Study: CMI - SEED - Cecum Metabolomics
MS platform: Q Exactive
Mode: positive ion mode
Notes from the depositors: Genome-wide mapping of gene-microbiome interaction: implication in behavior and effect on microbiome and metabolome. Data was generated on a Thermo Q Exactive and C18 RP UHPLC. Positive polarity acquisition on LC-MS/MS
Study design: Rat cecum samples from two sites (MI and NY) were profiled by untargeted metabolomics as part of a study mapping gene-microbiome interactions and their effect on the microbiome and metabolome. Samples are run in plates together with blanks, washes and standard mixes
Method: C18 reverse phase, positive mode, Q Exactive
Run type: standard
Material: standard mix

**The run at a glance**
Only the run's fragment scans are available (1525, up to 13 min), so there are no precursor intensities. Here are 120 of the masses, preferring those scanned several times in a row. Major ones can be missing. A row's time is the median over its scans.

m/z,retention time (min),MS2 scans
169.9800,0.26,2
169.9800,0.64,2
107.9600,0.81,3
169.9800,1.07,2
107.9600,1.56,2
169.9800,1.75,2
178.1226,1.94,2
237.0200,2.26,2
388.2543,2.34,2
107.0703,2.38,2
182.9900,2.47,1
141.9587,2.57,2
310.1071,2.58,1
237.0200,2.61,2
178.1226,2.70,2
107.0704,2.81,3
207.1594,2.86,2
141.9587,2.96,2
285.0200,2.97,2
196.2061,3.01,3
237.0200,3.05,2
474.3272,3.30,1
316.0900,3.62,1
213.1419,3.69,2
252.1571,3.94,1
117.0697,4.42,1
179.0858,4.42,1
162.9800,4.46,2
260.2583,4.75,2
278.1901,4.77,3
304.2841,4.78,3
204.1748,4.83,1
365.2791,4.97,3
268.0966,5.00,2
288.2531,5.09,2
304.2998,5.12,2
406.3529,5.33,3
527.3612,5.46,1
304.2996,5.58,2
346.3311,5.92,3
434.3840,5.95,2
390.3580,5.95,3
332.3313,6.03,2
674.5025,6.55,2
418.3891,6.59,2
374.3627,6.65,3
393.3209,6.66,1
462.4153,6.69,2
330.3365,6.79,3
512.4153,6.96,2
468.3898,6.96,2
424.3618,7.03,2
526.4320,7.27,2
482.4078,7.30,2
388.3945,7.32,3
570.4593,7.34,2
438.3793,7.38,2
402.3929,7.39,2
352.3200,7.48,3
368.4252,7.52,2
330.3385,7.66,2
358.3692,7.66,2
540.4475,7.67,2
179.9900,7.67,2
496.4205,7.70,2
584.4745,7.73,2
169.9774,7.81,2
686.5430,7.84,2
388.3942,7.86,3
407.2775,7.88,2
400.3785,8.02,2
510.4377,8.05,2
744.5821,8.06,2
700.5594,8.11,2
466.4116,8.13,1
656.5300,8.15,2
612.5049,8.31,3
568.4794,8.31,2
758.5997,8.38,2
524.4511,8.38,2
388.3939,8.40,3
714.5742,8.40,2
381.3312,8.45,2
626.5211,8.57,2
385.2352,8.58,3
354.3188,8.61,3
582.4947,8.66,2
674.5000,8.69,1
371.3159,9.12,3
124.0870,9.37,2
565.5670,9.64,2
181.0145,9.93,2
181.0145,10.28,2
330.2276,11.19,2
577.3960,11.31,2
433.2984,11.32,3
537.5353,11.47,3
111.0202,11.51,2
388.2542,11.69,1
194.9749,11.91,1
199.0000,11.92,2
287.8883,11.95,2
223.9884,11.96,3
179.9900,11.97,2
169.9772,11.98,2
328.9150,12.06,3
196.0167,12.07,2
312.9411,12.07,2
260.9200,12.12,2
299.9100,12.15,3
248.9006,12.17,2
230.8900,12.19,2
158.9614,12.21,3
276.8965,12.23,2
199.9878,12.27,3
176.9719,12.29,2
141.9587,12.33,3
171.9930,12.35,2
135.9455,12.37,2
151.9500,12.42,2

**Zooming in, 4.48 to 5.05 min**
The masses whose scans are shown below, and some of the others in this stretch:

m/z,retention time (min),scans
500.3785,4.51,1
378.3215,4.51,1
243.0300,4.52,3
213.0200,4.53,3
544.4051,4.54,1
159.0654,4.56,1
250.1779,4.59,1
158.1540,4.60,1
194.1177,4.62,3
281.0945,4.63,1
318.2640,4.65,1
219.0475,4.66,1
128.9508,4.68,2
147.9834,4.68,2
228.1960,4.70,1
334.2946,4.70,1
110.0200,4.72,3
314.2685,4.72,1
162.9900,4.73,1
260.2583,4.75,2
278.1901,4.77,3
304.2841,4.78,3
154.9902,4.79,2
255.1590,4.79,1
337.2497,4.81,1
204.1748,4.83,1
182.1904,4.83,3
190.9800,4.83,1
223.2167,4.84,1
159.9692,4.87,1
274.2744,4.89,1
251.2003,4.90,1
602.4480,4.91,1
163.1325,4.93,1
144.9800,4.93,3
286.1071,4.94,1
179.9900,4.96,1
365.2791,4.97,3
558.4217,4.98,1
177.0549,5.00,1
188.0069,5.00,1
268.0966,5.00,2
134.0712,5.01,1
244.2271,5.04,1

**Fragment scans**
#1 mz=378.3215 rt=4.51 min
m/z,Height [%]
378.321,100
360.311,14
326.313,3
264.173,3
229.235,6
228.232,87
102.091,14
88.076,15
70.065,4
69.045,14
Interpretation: Ion formula C20H44NO5+; adduct and structure open. Confidence 0.90.
Fragment ions:
m/z 70.065 C4H8N+
m/z 88.076 C4H10NO+
m/z 102.091 C5H12NO+
m/z 228.232 C14H30NO+
m/z 360.311 C20H42NO4+ (loss of H2O)
m/z 378.321 C20H44NO5+ (precursor)

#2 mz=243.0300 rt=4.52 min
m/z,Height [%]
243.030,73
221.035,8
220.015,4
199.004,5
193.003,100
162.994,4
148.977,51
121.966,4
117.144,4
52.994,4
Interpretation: Likely metal adduct ion. Confidence 0.58.

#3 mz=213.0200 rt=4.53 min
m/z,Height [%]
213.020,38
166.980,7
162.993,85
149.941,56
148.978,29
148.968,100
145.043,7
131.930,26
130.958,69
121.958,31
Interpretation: Likely inorganic or metal-containing ion. Confidence 0.80.

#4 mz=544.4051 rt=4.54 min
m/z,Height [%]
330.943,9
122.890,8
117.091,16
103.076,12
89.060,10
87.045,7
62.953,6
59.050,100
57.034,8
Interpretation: Likely formula C26H54O10 ([M+NH4]+, ion C26H58NO10+). Confidence 0.82.
Ranked candidates for C26H54O10 [M+NH4]+:
CC(O)COC(C)COC(C)COC(C)COC(C)COC(C)COC(C)COC(C)COCCO (in silico) 13%
CC(CO)OCC(C)OCC(C)OCC(C)OCC(C)OCC(C)OCC(C)OCC(C)OCCO (in silico) 7%
not listed 80%
Fragment ions:
m/z 57.034 C3H5O+
m/z 59.050 C3H7O+
m/z 87.045 C4H7O2+
m/z 89.060 C4H9O2+
m/z 103.076 C5H11O2+
m/z 117.091 C6H13O2+

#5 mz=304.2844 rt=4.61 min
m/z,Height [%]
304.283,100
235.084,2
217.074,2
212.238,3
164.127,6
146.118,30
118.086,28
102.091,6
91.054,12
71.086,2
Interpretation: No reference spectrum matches. Formula candidates: C17H38NO3+, score 0.86. Assuming C17H38NO3+: peaks explained: 212.238 C14H30N+, 146.118 C7H16NO2+, 118.086 C5H12NO2+, 102.091 C5H12NO+, 91.054 C7H7+, 71.086 C5H11+.

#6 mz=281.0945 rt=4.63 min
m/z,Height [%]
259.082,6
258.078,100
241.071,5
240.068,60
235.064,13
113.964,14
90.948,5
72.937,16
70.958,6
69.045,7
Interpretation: Reads as iron adduct ion (FeC12H21N2O2+). Confidence 0.65.

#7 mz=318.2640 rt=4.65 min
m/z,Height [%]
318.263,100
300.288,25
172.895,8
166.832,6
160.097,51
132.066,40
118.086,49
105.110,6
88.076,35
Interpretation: Ion formula probably C17H36NO4+. Confidence 0.68.
Ranked candidates for C17H35NO4 [M+H]+:
tert-butyl 3-[bis(2-propan-2-yloxyethyl)amino]propanoate, CC(C)OCCN(CCOC(C)C)CCC(=O)OC(C)(C)C 11%
butyl 3-[bis(2-propan-2-yloxyethyl)amino]propanoate, CCCCOC(=O)CCN(CCOC(C)C)CCOC(C)C 5%
not listed 84%
Fragment ions:
m/z 88.076 C4H10NO+
m/z 118.086 C5H12NO2+
m/z 132.066 C5H10NO3+
m/z 160.097 C7H14NO3+
m/z 318.263 C17H36NO4+ (precursor)

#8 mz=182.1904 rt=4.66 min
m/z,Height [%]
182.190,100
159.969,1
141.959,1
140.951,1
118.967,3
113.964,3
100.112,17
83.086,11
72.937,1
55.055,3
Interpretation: Ion formula C12H24N+; adduct and structure open. Confidence 1.00.
Fragment ions:
m/z 55.055 C4H7+
m/z 83.086 C6H11+ (loss of C6H13N)
m/z 100.112 C6H14N+ (loss of C6H10)
m/z 182.190 C12H24N+ (precursor)

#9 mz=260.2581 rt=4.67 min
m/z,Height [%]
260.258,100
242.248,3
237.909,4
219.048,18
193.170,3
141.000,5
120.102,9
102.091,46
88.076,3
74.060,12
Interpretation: Likely formula C15H33NO2 ([M+H]+, ion C15H34NO2+). Confidence 0.92.
Ranked candidates for C15H33NO2 [M+H]+:
2-(3-decoxypropylamino)ethanol, CCCCCCCCCCOCCCNCCO 14%
not listed 86%
Fragment ions:
m/z 74.060 C3H8NO+
m/z 88.076 C4H10NO+
m/z 102.091 C5H12NO+
m/z 120.102 C5H14NO2+
m/z 242.248 C15H32NO+ (loss of H2O)
m/z 260.258 C15H34NO2+ (precursor)

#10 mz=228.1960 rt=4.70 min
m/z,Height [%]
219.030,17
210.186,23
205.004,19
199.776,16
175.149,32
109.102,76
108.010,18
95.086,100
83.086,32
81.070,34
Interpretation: Ion formula C13H26NO2+; adduct and structure open. Confidence 1.00.
Fragment ions:
m/z 81.070 C6H9+
m/z 83.086 C6H11+
m/z 95.086 C7H11+
m/z 109.102 C8H13+
m/z 210.186 C13H24NO+ (loss of H2O)

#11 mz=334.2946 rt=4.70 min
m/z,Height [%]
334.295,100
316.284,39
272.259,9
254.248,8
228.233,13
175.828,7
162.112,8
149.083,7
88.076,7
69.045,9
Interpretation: Ion formula probably C18H40NO4+. Confidence 0.81.
Fragment ions:
m/z 88.076 C4H10NO+
m/z 162.112 C7H16NO3+
m/z 228.233 C14H30NO+
m/z 254.248 C16H32NO+
m/z 272.259 C16H34NO2+ (loss of C2H6O2)
m/z 316.284 C18H38NO3+ (loss of H2O)
m/z 334.295 C18H40NO4+ (precursor)

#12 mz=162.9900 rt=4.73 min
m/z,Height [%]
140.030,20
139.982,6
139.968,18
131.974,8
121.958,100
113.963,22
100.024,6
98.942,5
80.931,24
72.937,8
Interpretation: Likely inorganic or metal-containing ion. Confidence 0.80.

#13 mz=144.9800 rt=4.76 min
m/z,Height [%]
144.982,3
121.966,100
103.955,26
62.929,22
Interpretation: Likely inorganic or metal-containing ion. A better scan would help confirm this. Confidence 0.78.

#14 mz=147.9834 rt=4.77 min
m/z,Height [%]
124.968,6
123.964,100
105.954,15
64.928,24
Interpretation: Likely inorganic or metal-containing ion. Confidence 0.80.

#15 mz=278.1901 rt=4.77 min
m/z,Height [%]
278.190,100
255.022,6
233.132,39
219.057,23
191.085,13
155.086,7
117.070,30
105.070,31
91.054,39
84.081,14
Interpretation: Ion formula C20H24N+; adduct and structure open. Confidence 1.00.
Fragment ions:
m/z 84.081 C5H10N+
m/z 91.054 C7H7+
m/z 105.070 C8H9+
m/z 117.070 C9H9+
m/z 155.086 C12H11+
m/z 191.085 C15H11+ (loss of C5H13N)
m/z 233.132 C18H17+ (loss of C2H7N)
m/z 278.190 C20H24N+ (precursor)

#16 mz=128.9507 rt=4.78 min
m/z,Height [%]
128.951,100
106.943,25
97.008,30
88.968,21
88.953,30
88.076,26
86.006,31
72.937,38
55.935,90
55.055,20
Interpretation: Likely inorganic or metal-containing ion. Confidence 0.80.

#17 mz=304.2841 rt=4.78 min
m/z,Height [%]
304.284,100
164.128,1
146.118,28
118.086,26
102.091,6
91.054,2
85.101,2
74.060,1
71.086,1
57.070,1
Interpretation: Ion formula C17H38NO3+; adduct and structure open. Confidence 0.97.
Fragment ions:
m/z 57.070 C4H9+
m/z 71.086 C5H11+
m/z 74.060 C3H8NO+
m/z 85.101 C6H13+
m/z 91.054 C7H7+
m/z 102.091 C5H12NO+
m/z 118.086 C5H12NO2+
m/z 146.118 C7H16NO2+
m/z 164.128 C7H18NO3+
m/z 304.284 C17H38NO3+ (precursor)

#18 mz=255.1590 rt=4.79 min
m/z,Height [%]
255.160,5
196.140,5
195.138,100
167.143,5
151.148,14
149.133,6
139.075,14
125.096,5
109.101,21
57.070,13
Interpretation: Likely formula C14H22O4 ([M+H]+, ion C14H23O4+). Confidence 0.89.
Fragment ions:
m/z 57.070 C4H9+
m/z 109.101 C8H13+
m/z 125.096 C8H13O+
m/z 139.075 C8H11O2+
m/z 149.133 C11H17+
m/z 151.148 C11H19+
m/z 167.143 C11H19O+ (loss of C3H4O3)
m/z 195.138 C12H19O2+ (loss of C2H4O2)
m/z 255.160 C14H23O4+ (precursor)

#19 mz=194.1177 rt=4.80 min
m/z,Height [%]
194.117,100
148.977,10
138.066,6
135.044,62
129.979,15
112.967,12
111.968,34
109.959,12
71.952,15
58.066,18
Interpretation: Likely formula C11H16NO2 ([M]+, ion C11H16NO2+).

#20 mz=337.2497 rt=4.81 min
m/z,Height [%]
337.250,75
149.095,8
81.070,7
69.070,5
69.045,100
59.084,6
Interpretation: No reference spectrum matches. Formula candidates: C19H33N2O3+, score 0.12. By mass alone: 81.070 C6H9+, 69.070 C5H9+, 69.045 C3H5N2+.

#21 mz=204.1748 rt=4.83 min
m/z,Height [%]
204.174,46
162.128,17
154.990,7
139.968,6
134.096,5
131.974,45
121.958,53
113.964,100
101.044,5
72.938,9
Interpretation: Ion formula probably C14H22N+. This ion alone may not settle the call. Some main peaks are unassigned, so the spectrum may be mixed.

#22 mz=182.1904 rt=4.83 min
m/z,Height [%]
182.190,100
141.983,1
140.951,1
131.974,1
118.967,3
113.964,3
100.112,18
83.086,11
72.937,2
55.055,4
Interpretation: Ion formula C12H24N+; adduct and structure open. Confidence 1.00.
Fragment ions:
m/z 55.055 C4H7+
m/z 83.086 C6H11+ (loss of C6H13N)
m/z 100.112 C6H14N+ (loss of C6H10)
m/z 182.190 C12H24N+ (precursor)

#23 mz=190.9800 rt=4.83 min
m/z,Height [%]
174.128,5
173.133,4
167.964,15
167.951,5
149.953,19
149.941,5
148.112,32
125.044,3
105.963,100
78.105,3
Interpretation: Likely inorganic or metal-containing ion. Confidence 0.80.

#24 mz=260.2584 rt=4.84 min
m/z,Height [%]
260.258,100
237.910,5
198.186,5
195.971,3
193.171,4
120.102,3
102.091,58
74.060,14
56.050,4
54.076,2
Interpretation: Likely formula C15H33NO2 ([M+H]+, ion C15H34NO2+). Confidence 0.95.
Ranked candidates for C15H33NO2 [M+H]+:
2-(3-decoxypropylamino)ethanol, CCCCCCCCCCOCCCNCCO 14%
not listed 86%
Fragment ions:
m/z 56.050 C3H6N+
m/z 74.060 C3H8NO+
m/z 102.091 C5H12NO+
m/z 120.102 C5H14NO2+
m/z 198.186 C12H24NO+
m/z 260.258 C15H34NO2+ (precursor)

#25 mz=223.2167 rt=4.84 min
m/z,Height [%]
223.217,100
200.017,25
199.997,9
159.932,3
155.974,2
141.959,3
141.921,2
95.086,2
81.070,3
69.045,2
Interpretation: Ion formula C14H27N2+; adduct and structure open. This ion alone may not settle the call.

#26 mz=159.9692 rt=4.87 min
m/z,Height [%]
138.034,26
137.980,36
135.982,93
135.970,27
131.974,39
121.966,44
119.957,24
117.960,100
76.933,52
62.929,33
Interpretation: Likely inorganic or metal-containing ion. Confidence 0.80.

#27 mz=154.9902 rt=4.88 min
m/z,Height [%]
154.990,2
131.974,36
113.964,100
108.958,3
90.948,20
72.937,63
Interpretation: Likely inorganic or metal-containing ion. Confidence 0.80.

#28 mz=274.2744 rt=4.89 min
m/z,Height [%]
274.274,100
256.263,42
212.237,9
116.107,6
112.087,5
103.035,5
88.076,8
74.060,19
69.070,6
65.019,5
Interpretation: Likely formula C16H35NO2 ([M+H]+, ion C16H36NO2+). Confidence 0.95.
Ranked candidates for C16H35NO2 [M+H]+:
Lauryldiethanolamine, CCCCCCCCCCCCN(CCO)CCO 18%
1-(2-hydroxyethylamino)tetradecan-2-ol, CCCCCCCCCCCCC(O)CNCCO 3%
not listed 79%
Fragment ions:
m/z 69.070 C5H9+
m/z 74.060 C3H8NO+
m/z 88.076 C4H10NO+
m/z 116.107 C6H14NO+
m/z 212.237 C14H30N+ (loss of C2H6O2)
m/z 256.263 C16H34NO+ (loss of H2O)
m/z 274.274 C16H36NO2+ (precursor)

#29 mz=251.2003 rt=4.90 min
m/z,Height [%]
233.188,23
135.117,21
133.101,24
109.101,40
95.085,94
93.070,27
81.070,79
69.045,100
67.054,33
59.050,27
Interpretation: Ion formula C16H27O2+; adduct and structure open. Confidence 1.00.
Fragment ions:
m/z 59.050 C3H7O+
m/z 67.054 C5H7+
m/z 81.070 C6H9+
m/z 93.070 C7H9+
m/z 95.085 C7H11+
m/z 109.101 C8H13+
m/z 133.101 C10H13+
m/z 135.117 C10H15+

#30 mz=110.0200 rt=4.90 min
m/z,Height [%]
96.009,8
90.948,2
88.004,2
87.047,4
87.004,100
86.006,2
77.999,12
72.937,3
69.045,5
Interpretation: Likely inorganic or metal-containing ion. A better scan would help confirm this. Confidence 0.90.

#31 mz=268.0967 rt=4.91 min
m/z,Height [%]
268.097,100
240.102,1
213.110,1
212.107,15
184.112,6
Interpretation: Ion formula C16H14NO3+; adduct and structure open. Confidence 0.99. Class: Coumarins and derivatives.
Fragment ions:
m/z 184.112 C13H14N+ (loss of C3O3)
m/z 212.107 C14H14NO+ (loss of C2O2)
m/z 240.102 C15H14NO2+ (loss of CO)
m/z 268.097 C16H14NO3+ (precursor)

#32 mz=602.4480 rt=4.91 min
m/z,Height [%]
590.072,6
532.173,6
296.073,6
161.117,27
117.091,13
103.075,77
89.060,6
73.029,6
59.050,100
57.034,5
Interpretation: Likely formula C29H60O11 ([M+NH4]+, ion C29H64NO11+). Confidence 0.89.
Ranked candidates for C29H60O11 [M+NH4]+:
CC(O)COC(C)COC(C)COC(C)COC(C)COC(C)COC(C)COC(C)COC(C)COCCO (in silico) 13%
CC(CO)OCC(C)OCC(C)OCC(C)OCC(C)OCC(C)OCC(C)OCC(C)OCC(C)OCCO (in silico) 9%
CCOCC(O)COC(C)COC(C)COC(C)COC(C)COC(C)COC(C)COC(C)COC(C)CO 4%
not listed 74%
Fragment ions:
m/z 57.034 C3H5O+
m/z 59.050 C3H7O+
m/z 73.029 C3H5O2+
m/z 89.060 C4H9O2+
m/z 103.075 C5H11O2+
m/z 117.091 C6H13O2+
m/z 161.117 C8H17O3+

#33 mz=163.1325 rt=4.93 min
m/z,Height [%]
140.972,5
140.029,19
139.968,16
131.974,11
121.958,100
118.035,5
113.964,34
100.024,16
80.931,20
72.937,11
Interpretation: Ion formula probably C8H19O3+. This spectrum alone may not be enough to confirm it. Some main peaks are unassigned, so the spectrum may be mixed.

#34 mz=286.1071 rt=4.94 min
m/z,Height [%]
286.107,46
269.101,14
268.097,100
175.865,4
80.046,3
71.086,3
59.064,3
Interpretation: Tentatively Coumarin 343, O=C(O)c1cc2cc3c4c(c2oc1=O)CCCN4CCC3 (C16H15NO4, [M+H]+). Confidence 0.50.
Ranked candidates for C16H15NO4 [M+H]+:
Coumarin 343, O=C(O)c1cc2cc3c4c(c2oc1=O)CCCN4CCC3 50%
COc1ccc(Oc2ccc3c(n2)CCC3)c(C(=O)O)c1 4%
not listed 46%
Fragment ions:
m/z 268.097 C16H14NO3+ (loss of H2O)
m/z 286.107 C16H16NO4+ (precursor)

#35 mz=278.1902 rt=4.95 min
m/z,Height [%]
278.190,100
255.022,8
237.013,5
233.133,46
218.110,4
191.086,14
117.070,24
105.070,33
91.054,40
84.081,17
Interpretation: Putatively Amitriptyline (C20H23N, [M+H]+): CN(C)CCC=C1c2ccccc2CCc2ccccc21.
Fragment ions:
m/z 84.081 C5H10N+
m/z 91.054 C7H7+ benzyl/tropylium
m/z 105.070 C8H9+
m/z 117.070 C9H9+
m/z 191.086 C15H11+ (loss of C5H13N)
m/z 233.133 C18H17+ (loss of C2H7N)
m/z 278.190 C20H24N+ (precursor)

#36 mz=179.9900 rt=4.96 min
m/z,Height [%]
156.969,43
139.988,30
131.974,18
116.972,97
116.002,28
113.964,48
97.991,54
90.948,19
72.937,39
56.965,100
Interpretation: Likely inorganic or metal-containing ion. Confidence 0.80.

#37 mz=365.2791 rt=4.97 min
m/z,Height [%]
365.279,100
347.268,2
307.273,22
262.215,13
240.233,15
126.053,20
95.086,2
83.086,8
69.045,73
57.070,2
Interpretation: [M+Na]+ of C19H38N2O3; a weak lead is Lauramidopropyl betaine, CCCCCCCCCCCC(=O)NCCC[N+](C)(C)CC(=O)[O-] or something close to it. A better scan would help confirm this. Confidence 0.54.
Fragment ions:
m/z 69.045 C3H5N2+
m/z 83.086 C6H11+
m/z 126.053 C4H9NNaO2+
m/z 240.233 C15H30NO+
m/z 262.215 C15H29NNaO+
m/z 307.273 C17H36N2NaO+ (loss of C2H2O2)
m/z 365.279 C19H38N2NaO3+ (precursor)

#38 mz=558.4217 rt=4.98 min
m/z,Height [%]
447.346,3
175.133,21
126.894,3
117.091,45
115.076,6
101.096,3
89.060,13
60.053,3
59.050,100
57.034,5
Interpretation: [M+NH4]+ of C27H56O10: PPG (9), CC(O)COC(C)COC(C)COC(C)COC(C)COC(C)COC(C)COC(C)COC(C)CO. Confidence 0.96. Class: Organooxygen compounds.
Ranked candidates for C27H56O10 [M+NH4]+:
PPG (9), CC(O)COC(C)COC(C)COC(C)COC(C)COC(C)COC(C)COC(C)COC(C)CO 96%
not listed 4%
Fragment ions:
m/z 57.034 C3H5O+
m/z 59.050 C3H7O+
m/z 89.060 C4H9O2+ (*COC(C)CO)
m/z 115.076 C6H11O2+
m/z 117.091 C6H13O2+
m/z 175.133 C9H19O3+

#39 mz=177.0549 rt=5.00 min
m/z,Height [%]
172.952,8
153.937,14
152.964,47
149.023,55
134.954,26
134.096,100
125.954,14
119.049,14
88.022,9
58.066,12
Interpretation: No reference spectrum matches. Formula: undetermined. Neutral losses: C2H4 to 149.023. By mass alone: 58.066 C3H8N+.

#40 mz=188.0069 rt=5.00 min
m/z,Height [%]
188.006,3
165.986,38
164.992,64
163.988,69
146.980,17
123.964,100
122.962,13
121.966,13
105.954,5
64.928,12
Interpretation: Likely inorganic or metal-containing ion. Confidence 0.80.

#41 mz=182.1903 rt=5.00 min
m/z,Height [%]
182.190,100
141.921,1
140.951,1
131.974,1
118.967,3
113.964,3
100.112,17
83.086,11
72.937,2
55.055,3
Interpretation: Ion formula C12H24N+; adduct and structure open. Confidence 1.00. Class: Organonitrogen compounds.
Fragment ions:
m/z 55.055 C4H7+
m/z 83.086 C6H11+ (loss of C6H13N)
m/z 100.112 C6H14N+ (loss of C6H10)
m/z 182.190 C12H24N+ (precursor)

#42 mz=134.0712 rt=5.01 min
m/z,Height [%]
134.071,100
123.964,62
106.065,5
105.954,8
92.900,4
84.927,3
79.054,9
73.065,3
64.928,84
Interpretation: Ion formula C7H8N3+; adduct and structure open. Some main peaks are unassigned, so the spectrum may be mixed.

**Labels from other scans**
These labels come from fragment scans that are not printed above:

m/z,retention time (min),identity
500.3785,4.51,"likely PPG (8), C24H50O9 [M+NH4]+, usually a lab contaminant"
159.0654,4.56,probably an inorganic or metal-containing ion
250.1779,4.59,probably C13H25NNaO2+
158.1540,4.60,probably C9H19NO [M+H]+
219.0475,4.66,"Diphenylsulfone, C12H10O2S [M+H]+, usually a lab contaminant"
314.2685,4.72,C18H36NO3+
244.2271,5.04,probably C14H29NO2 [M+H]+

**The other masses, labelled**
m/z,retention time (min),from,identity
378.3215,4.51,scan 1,C20H44NO5+
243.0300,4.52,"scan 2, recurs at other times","probably a metal adduct ion (perhaps background, or a peak's tail)"
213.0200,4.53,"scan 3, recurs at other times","probably an inorganic or metal-containing ion (perhaps background, or a peak's tail)"
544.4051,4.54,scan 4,probably C26H54O10 [M+NH4]+
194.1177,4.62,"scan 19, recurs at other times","probably C11H16NO2 [M]+ (perhaps background, or a peak's tail)"
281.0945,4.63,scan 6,probably an iron adduct ion
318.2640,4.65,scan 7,tentatively C17H36NO4+
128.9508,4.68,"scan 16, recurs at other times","probably an inorganic or metal-containing ion (perhaps background, or a peak's tail)"
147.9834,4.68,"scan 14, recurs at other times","probably an inorganic or metal-containing ion (perhaps background, or a peak's tail)"
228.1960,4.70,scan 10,C13H26NO2+
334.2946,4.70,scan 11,tentatively C18H40NO4+
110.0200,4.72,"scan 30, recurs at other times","probably an inorganic or metal-containing ion (perhaps background, or a peak's tail)"
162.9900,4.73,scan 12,probably an inorganic or metal-containing ion
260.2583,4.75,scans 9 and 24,probably C15H33NO2 [M+H]+
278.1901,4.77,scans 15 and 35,"putatively Amitriptyline, C20H23N [M+H]+"
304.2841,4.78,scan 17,C17H38NO3+
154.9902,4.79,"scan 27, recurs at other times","probably an inorganic or metal-containing ion (perhaps background, or a peak's tail)"
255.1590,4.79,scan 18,probably C14H22O4 [M+H]+
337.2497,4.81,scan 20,unlabelled
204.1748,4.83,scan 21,tentatively C14H22N+ (the spectrum may be mixed)
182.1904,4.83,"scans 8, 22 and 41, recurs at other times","C12H24N+ (perhaps background, or a peak's tail)"
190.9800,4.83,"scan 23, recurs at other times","probably an inorganic or metal-containing ion (perhaps background, or a peak's tail)"
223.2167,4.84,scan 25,probably C14H27N2+
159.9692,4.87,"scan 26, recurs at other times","probably an inorganic or metal-containing ion (perhaps background, or a peak's tail)"
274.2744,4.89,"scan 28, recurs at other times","probably C16H35NO2 [M+H]+ (perhaps background, or a peak's tail)"
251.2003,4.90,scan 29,C16H27O2+
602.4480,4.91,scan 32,probably C29H60O11 [M+NH4]+
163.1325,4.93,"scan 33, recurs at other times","tentatively C8H19O3+ (the spectrum may be mixed) (perhaps background, or a peak's tail)"
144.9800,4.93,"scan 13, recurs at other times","probably an inorganic or metal-containing ion (perhaps background, or a peak's tail)"
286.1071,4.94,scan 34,"tentatively Coumarin 343, C16H15NO4 [M+H]+, usually a lab contaminant"
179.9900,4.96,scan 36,probably an inorganic or metal-containing ion
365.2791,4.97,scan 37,"tentatively Lauramidopropyl betaine or an isomer, C19H38N2O3 [M+Na]+, usually a lab contaminant"
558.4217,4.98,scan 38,"PPG (9), C27H56O10 [M+NH4]+, usually a lab contaminant"
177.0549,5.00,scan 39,unlabelled
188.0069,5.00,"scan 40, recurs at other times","probably an inorganic or metal-containing ion (perhaps background, or a peak's tail)"
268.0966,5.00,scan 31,C16H14NO3+
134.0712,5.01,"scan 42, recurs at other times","probably C7H8N3+ (the spectrum may be mixed) (perhaps background, or a peak's tail)"